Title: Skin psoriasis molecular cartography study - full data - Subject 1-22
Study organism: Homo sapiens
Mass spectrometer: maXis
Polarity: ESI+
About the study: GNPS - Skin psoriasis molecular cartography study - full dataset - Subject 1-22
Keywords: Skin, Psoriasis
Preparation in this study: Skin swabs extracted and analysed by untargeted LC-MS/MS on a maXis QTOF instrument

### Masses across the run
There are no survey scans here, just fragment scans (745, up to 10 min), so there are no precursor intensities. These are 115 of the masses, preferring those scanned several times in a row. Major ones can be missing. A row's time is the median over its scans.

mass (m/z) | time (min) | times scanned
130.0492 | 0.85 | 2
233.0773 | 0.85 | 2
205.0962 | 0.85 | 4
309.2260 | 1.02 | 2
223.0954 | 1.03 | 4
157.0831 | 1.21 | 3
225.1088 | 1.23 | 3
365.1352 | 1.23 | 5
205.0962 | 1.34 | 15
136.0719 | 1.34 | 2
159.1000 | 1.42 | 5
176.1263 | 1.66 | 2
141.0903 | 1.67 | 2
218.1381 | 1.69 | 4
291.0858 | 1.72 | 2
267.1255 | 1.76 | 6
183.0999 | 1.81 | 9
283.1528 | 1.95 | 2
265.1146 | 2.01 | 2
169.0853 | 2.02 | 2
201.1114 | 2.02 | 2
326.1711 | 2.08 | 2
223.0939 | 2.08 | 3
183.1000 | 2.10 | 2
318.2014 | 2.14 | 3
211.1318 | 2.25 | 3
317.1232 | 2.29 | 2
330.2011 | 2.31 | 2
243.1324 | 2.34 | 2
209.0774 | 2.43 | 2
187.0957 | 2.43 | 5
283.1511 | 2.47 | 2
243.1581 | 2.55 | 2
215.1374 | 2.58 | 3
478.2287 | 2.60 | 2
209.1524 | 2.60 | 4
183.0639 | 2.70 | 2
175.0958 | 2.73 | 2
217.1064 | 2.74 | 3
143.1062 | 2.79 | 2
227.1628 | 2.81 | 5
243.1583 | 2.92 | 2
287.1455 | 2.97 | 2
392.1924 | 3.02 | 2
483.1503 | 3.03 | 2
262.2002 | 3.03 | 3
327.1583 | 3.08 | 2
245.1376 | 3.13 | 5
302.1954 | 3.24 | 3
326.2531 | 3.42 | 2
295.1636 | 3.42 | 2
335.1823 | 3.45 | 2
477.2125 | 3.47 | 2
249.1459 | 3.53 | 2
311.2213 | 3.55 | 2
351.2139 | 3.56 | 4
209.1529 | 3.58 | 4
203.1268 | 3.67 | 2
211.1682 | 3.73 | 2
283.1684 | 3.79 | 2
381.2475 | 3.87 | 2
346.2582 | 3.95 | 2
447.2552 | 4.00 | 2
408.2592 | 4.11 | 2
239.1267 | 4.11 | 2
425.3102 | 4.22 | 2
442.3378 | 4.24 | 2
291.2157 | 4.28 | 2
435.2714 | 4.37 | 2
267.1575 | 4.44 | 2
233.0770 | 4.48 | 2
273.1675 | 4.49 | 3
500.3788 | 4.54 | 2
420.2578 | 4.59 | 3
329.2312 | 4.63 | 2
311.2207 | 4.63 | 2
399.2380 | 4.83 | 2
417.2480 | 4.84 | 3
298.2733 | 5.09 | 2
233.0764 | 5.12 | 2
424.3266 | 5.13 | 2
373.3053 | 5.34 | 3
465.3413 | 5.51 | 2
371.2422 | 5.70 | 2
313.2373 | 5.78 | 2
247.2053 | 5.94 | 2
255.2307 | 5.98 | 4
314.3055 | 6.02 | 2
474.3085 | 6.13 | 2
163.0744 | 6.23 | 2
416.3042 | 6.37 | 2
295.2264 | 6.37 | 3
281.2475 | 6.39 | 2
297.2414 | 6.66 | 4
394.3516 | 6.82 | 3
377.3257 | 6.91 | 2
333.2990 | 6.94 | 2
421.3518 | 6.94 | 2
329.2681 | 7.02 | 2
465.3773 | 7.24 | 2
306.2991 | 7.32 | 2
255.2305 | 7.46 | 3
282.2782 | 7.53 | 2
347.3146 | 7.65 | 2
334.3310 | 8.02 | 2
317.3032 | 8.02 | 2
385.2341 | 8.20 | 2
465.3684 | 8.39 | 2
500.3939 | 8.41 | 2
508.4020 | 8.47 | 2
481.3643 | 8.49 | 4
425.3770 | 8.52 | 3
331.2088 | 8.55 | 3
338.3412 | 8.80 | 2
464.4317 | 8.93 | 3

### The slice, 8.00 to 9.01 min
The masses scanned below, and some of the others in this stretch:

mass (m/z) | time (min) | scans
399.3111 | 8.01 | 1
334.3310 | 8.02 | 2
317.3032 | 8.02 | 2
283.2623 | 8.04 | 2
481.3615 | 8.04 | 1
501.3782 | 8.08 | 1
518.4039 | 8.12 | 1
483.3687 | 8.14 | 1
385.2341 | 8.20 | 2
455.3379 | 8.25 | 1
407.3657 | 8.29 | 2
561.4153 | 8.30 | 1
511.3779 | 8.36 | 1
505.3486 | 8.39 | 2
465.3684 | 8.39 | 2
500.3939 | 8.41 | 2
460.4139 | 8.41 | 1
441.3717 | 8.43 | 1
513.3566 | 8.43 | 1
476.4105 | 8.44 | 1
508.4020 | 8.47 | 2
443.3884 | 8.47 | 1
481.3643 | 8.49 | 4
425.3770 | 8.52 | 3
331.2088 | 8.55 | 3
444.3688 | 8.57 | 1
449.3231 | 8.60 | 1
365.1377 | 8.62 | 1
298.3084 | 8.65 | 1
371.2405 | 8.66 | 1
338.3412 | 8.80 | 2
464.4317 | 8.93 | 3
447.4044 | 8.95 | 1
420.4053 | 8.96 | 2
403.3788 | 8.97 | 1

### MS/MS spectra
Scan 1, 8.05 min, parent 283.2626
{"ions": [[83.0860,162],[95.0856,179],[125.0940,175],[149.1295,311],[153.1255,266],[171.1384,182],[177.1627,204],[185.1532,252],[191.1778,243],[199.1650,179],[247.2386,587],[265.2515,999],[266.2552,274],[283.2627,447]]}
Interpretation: Composition C18H35O2+; not identified further. This scan alone may not settle the call.

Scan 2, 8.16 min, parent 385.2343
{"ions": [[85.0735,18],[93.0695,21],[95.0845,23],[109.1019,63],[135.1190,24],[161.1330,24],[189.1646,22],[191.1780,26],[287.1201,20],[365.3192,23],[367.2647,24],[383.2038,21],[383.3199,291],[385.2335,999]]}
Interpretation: Best ion formula, uncertain: C22H34NaO4+.

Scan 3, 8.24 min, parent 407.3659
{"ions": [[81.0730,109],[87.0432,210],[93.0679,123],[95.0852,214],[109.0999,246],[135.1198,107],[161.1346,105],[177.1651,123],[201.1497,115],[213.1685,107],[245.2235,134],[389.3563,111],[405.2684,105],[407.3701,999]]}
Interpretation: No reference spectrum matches. Candidate ion formulas, none certain: C25H47N2O2+, score 0.60. If right, neutral C25H46N2O2, [M+H]+. Assuming C25H47N2O2+: peaks explained: 245.2235 C18H29+, 109.0999 C8H13+, 95.0852 C7H11+, 87.0432 C4H7O2+.

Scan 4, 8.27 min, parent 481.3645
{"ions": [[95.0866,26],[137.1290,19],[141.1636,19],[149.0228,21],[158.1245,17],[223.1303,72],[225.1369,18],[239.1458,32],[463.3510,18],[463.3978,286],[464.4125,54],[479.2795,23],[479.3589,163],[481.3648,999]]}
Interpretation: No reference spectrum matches. Formula: undetermined. Small ions: 141.1636 C10H21+.

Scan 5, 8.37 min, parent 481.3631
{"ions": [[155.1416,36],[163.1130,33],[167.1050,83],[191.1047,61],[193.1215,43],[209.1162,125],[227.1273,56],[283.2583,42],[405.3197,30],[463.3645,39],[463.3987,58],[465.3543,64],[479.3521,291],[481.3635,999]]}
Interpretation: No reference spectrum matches. Formula: undetermined.

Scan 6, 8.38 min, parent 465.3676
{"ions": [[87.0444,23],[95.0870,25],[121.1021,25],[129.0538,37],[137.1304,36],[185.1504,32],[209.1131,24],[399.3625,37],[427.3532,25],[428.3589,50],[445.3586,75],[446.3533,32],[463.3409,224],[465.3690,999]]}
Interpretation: Best ion formula, uncertain: C30H50NaO2+. Another ion of the same compound would help confirm this.

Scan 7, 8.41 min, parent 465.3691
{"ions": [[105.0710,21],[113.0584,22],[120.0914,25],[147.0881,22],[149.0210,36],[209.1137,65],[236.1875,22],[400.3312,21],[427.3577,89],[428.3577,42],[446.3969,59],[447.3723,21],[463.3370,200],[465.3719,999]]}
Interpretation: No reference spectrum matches. Formula: undetermined.

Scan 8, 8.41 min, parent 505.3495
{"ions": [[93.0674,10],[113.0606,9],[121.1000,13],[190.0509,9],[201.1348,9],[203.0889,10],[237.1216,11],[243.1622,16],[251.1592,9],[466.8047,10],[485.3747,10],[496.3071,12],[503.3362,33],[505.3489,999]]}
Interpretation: Best ion formula, uncertain: C28H50NaO6+.

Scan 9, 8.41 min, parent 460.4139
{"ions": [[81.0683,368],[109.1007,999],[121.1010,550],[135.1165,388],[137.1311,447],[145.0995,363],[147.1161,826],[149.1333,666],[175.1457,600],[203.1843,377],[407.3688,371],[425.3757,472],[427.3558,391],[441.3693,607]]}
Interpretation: Best ion formula, uncertain: C30H54NO2+.

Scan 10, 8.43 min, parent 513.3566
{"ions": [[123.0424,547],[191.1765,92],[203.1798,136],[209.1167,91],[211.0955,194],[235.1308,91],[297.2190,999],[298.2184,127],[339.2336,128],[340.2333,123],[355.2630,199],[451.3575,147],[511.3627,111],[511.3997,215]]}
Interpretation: Best ion formula, uncertain: C32H49O5+.
Annotated peaks:
- 451.3575 C31H47O2+
- 355.2630 C24H35O2+
- 297.2190 C21H29O+
- 235.1308 C14H19O3+
- 211.0955 C11H15O4+
- 209.1167 C12H17O3+
- 203.1798 C15H23+
- 123.0424 C7H7O2+

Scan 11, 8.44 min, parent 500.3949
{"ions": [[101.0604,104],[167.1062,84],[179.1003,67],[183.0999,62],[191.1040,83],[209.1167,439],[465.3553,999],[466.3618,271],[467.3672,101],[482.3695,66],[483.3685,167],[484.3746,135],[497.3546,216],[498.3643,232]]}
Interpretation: Best ion formula, uncertain: C28H54NO6+.
Annotated peaks:
- 483.3685 C28H51O6+
- 466.3618 C28H50O5+•
- 465.3553 C28H49O5+
- 209.1167 C12H17O3+
- 183.0999 C10H15O3+
- 167.1062 C10H15O2+
- 101.0604 C5H9O2+

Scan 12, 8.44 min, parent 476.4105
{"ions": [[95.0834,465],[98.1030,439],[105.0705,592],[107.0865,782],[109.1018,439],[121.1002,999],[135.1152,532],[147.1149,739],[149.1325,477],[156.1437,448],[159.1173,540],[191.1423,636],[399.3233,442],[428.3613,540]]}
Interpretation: Best ion formula, uncertain: C30H54NO3+.

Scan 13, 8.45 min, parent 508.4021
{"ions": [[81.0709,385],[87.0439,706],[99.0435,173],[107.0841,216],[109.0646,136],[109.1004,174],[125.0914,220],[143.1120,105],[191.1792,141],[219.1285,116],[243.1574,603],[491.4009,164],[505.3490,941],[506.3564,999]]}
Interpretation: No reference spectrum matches. Formula: undetermined. Small ions: 109.1004 C8H13+, 87.0439 C4H7O2+.

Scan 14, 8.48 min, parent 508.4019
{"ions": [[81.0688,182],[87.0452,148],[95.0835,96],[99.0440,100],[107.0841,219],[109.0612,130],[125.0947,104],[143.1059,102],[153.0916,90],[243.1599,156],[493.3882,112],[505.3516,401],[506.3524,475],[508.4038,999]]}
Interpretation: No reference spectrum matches. Formula: undetermined.

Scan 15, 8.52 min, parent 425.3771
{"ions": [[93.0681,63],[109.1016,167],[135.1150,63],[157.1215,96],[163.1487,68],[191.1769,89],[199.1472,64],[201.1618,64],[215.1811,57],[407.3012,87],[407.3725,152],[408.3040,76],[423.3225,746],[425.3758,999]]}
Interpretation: Best ion formula, uncertain: C30H49O+.

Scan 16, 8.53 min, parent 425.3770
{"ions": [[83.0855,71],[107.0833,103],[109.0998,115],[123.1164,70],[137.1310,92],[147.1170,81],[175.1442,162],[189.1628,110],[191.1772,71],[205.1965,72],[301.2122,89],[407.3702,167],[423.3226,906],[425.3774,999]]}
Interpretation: Composition C30H49O+; not identified further.

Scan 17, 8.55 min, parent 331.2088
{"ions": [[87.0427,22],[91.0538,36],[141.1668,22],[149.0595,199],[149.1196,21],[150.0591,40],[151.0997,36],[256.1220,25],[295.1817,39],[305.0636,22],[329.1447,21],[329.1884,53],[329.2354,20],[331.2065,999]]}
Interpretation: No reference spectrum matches. Formula: undetermined. Small ions: 91.0538 C7H7+, 87.0427 C4H7O2+. Commonly read as 91.0538 (benzyl or tropylium), though other structures fit.

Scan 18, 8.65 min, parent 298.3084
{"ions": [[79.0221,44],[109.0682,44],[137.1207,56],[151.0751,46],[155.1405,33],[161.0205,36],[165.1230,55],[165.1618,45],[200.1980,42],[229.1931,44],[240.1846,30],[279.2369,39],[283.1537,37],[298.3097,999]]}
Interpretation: Best ion formula, uncertain: C19H40NO+. This scan alone may not settle the call.

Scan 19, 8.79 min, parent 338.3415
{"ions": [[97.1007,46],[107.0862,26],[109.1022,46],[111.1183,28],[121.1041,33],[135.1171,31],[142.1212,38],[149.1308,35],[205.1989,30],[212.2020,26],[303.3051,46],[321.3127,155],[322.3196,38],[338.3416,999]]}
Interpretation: Likely the lipid FA 22:1 amide (C22H43NO, [M+H]+).
Annotated peaks:
- 338.3416 C22H44NO+ precursor
- 321.3127 C22H41O+
- 303.3051 C22H39+
- 149.1308 C11H17+
- 142.1212 C8H16NO+
- 135.1171 C10H15+
- 107.0862 C8H11+
- 97.1007 C7H13+

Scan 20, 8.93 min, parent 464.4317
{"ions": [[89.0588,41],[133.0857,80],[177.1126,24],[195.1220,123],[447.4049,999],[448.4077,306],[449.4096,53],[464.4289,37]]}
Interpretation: [M+NH4]+ of C26H54O5; a weak lead is 2-[2-[2-(2-octadecoxyethoxy)ethoxy]ethoxy]ethanol, CCCCCCCCCCCCCCCCCCOCCOCCOCCOCCO or something close to it. Class: Organooxygen compounds.
Annotated peaks:
- 464.4289 C26H58NO5+ precursor
- 447.4049 C26H55O5+
- 195.1220 C8H19O5+

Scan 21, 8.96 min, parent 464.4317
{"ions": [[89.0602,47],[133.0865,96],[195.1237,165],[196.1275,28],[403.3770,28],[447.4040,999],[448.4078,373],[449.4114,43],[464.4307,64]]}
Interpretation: [M+NH4]+ of C26H54O5; a weak lead is 2-[2-[2-(2-octadecoxyethoxy)ethoxy]ethoxy]ethanol, CCCCCCCCCCCCCCCCCCOCCOCCOCCOCCO or something close to it. Class: Organooxygen compounds.
Annotated peaks:
- 464.4307 C26H58NO5+ precursor
- 447.4040 C26H55O5+

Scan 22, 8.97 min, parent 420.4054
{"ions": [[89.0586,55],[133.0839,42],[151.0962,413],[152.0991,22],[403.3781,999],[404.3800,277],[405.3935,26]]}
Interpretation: [M+NH4]+ of C24H50O4; a weak lead is 2-[2-(2-octadecoxyethoxy)ethoxy]ethanol, CCCCCCCCCCCCCCCCCCOCCOCCOCCO or something close to it.
Annotated peaks:
- 403.3781 C24H51O4+
- 151.0962 C6H15O4+

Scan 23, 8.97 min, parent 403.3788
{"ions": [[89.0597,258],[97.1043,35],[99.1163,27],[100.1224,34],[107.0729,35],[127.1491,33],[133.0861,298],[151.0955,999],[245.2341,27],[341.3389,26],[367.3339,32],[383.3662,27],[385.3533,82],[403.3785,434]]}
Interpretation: Elutes with scan 22, and the two masses fit one molecule, C24H50O4, as [M+NH4]+ there and [M+H]+ here. [M+H]+ of C24H50O4; a weak lead is 2-[2-(2-octadecoxyethoxy)ethoxy]ethanol, CCCCCCCCCCCCCCCCCCOCCOCCOCCO or something close to it. Class: Organooxygen compounds.
Annotated peaks:
- 403.3785 C24H51O4+ precursor
- 151.0955 C6H15O4+

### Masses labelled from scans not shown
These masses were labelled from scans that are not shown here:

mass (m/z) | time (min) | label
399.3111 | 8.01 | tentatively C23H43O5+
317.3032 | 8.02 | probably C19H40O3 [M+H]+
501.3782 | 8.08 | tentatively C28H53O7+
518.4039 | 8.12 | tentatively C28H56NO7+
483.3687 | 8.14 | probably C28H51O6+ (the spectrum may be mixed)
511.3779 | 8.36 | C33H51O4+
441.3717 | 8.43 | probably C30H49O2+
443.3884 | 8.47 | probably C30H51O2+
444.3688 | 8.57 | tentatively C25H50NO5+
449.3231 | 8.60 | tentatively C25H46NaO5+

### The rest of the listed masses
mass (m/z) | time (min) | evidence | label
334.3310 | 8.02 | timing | probably [M+NH4]+ of the molecule that gives 317.3032 (C19H40O3)
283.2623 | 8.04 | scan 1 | probably C18H35O2+
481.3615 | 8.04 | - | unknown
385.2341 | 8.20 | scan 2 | tentatively C22H34NaO4+
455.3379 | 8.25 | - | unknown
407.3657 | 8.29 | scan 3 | unknown
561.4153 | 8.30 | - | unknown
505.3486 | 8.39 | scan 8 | tentatively C28H50NaO6+
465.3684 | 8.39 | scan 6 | tentatively C30H50NaO2+
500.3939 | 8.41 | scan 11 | tentatively C28H54NO6+
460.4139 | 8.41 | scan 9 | tentatively C30H54NO2+
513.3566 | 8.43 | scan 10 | tentatively C32H49O5+
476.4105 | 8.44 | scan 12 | tentatively C30H54NO3+
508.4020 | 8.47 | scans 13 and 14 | unknown
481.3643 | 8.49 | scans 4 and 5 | unknown
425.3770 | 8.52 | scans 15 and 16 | tentatively C30H49O+
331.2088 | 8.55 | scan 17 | unknown
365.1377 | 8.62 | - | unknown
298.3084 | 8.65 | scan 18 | tentatively C19H40NO+
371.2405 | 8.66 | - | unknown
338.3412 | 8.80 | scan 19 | likely FA 22:1 amide, C22H43NO [M+H]+, usually a lab contaminant
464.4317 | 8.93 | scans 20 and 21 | tentatively 2-[2-[2-(2-octadecoxyethoxy)ethoxy]ethoxy]ethanol or an isomer, C26H54O5 [M+NH4]+, usually a lab contaminant
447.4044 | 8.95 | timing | probably [M+H]+ of the molecule that gives 464.4317 (C26H54O5), usually a lab contaminant
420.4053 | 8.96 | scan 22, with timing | probably [M+NH4]+ of the molecule that gives 403.3788 (tentatively 2-[2-(2-octadecoxyethoxy)ethoxy]ethanol or an isomer), usually a lab contaminant
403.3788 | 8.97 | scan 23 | tentatively 2-[2-(2-octadecoxyethoxy)ethoxy]ethanol or an isomer, C24H50O4 [M+H]+, usually a lab contaminant

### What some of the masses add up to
- At 8.02 min, 2 masses probably come from one molecule, C19H40O3: 317.3032 [M+H]+ and 334.3310 [M+NH4]+.
- At 8.93 min, 2 masses probably come from one molecule, tentatively 2-[2-[2-(2-octadecoxyethoxy)ethoxy]ethoxy]ethanol or an isomer (C26H54O5), usually a lab contaminant: 464.4317 [M+NH4]+ and 447.4044 [M+H]+.
- At 8.97 min, 2 masses probably come from one molecule, tentatively 2-[2-(2-octadecoxyethoxy)ethoxy]ethanol or an isomer (C24H50O4), usually a lab contaminant: 403.3788 [M+H]+ and 420.4053 [M+NH4]+.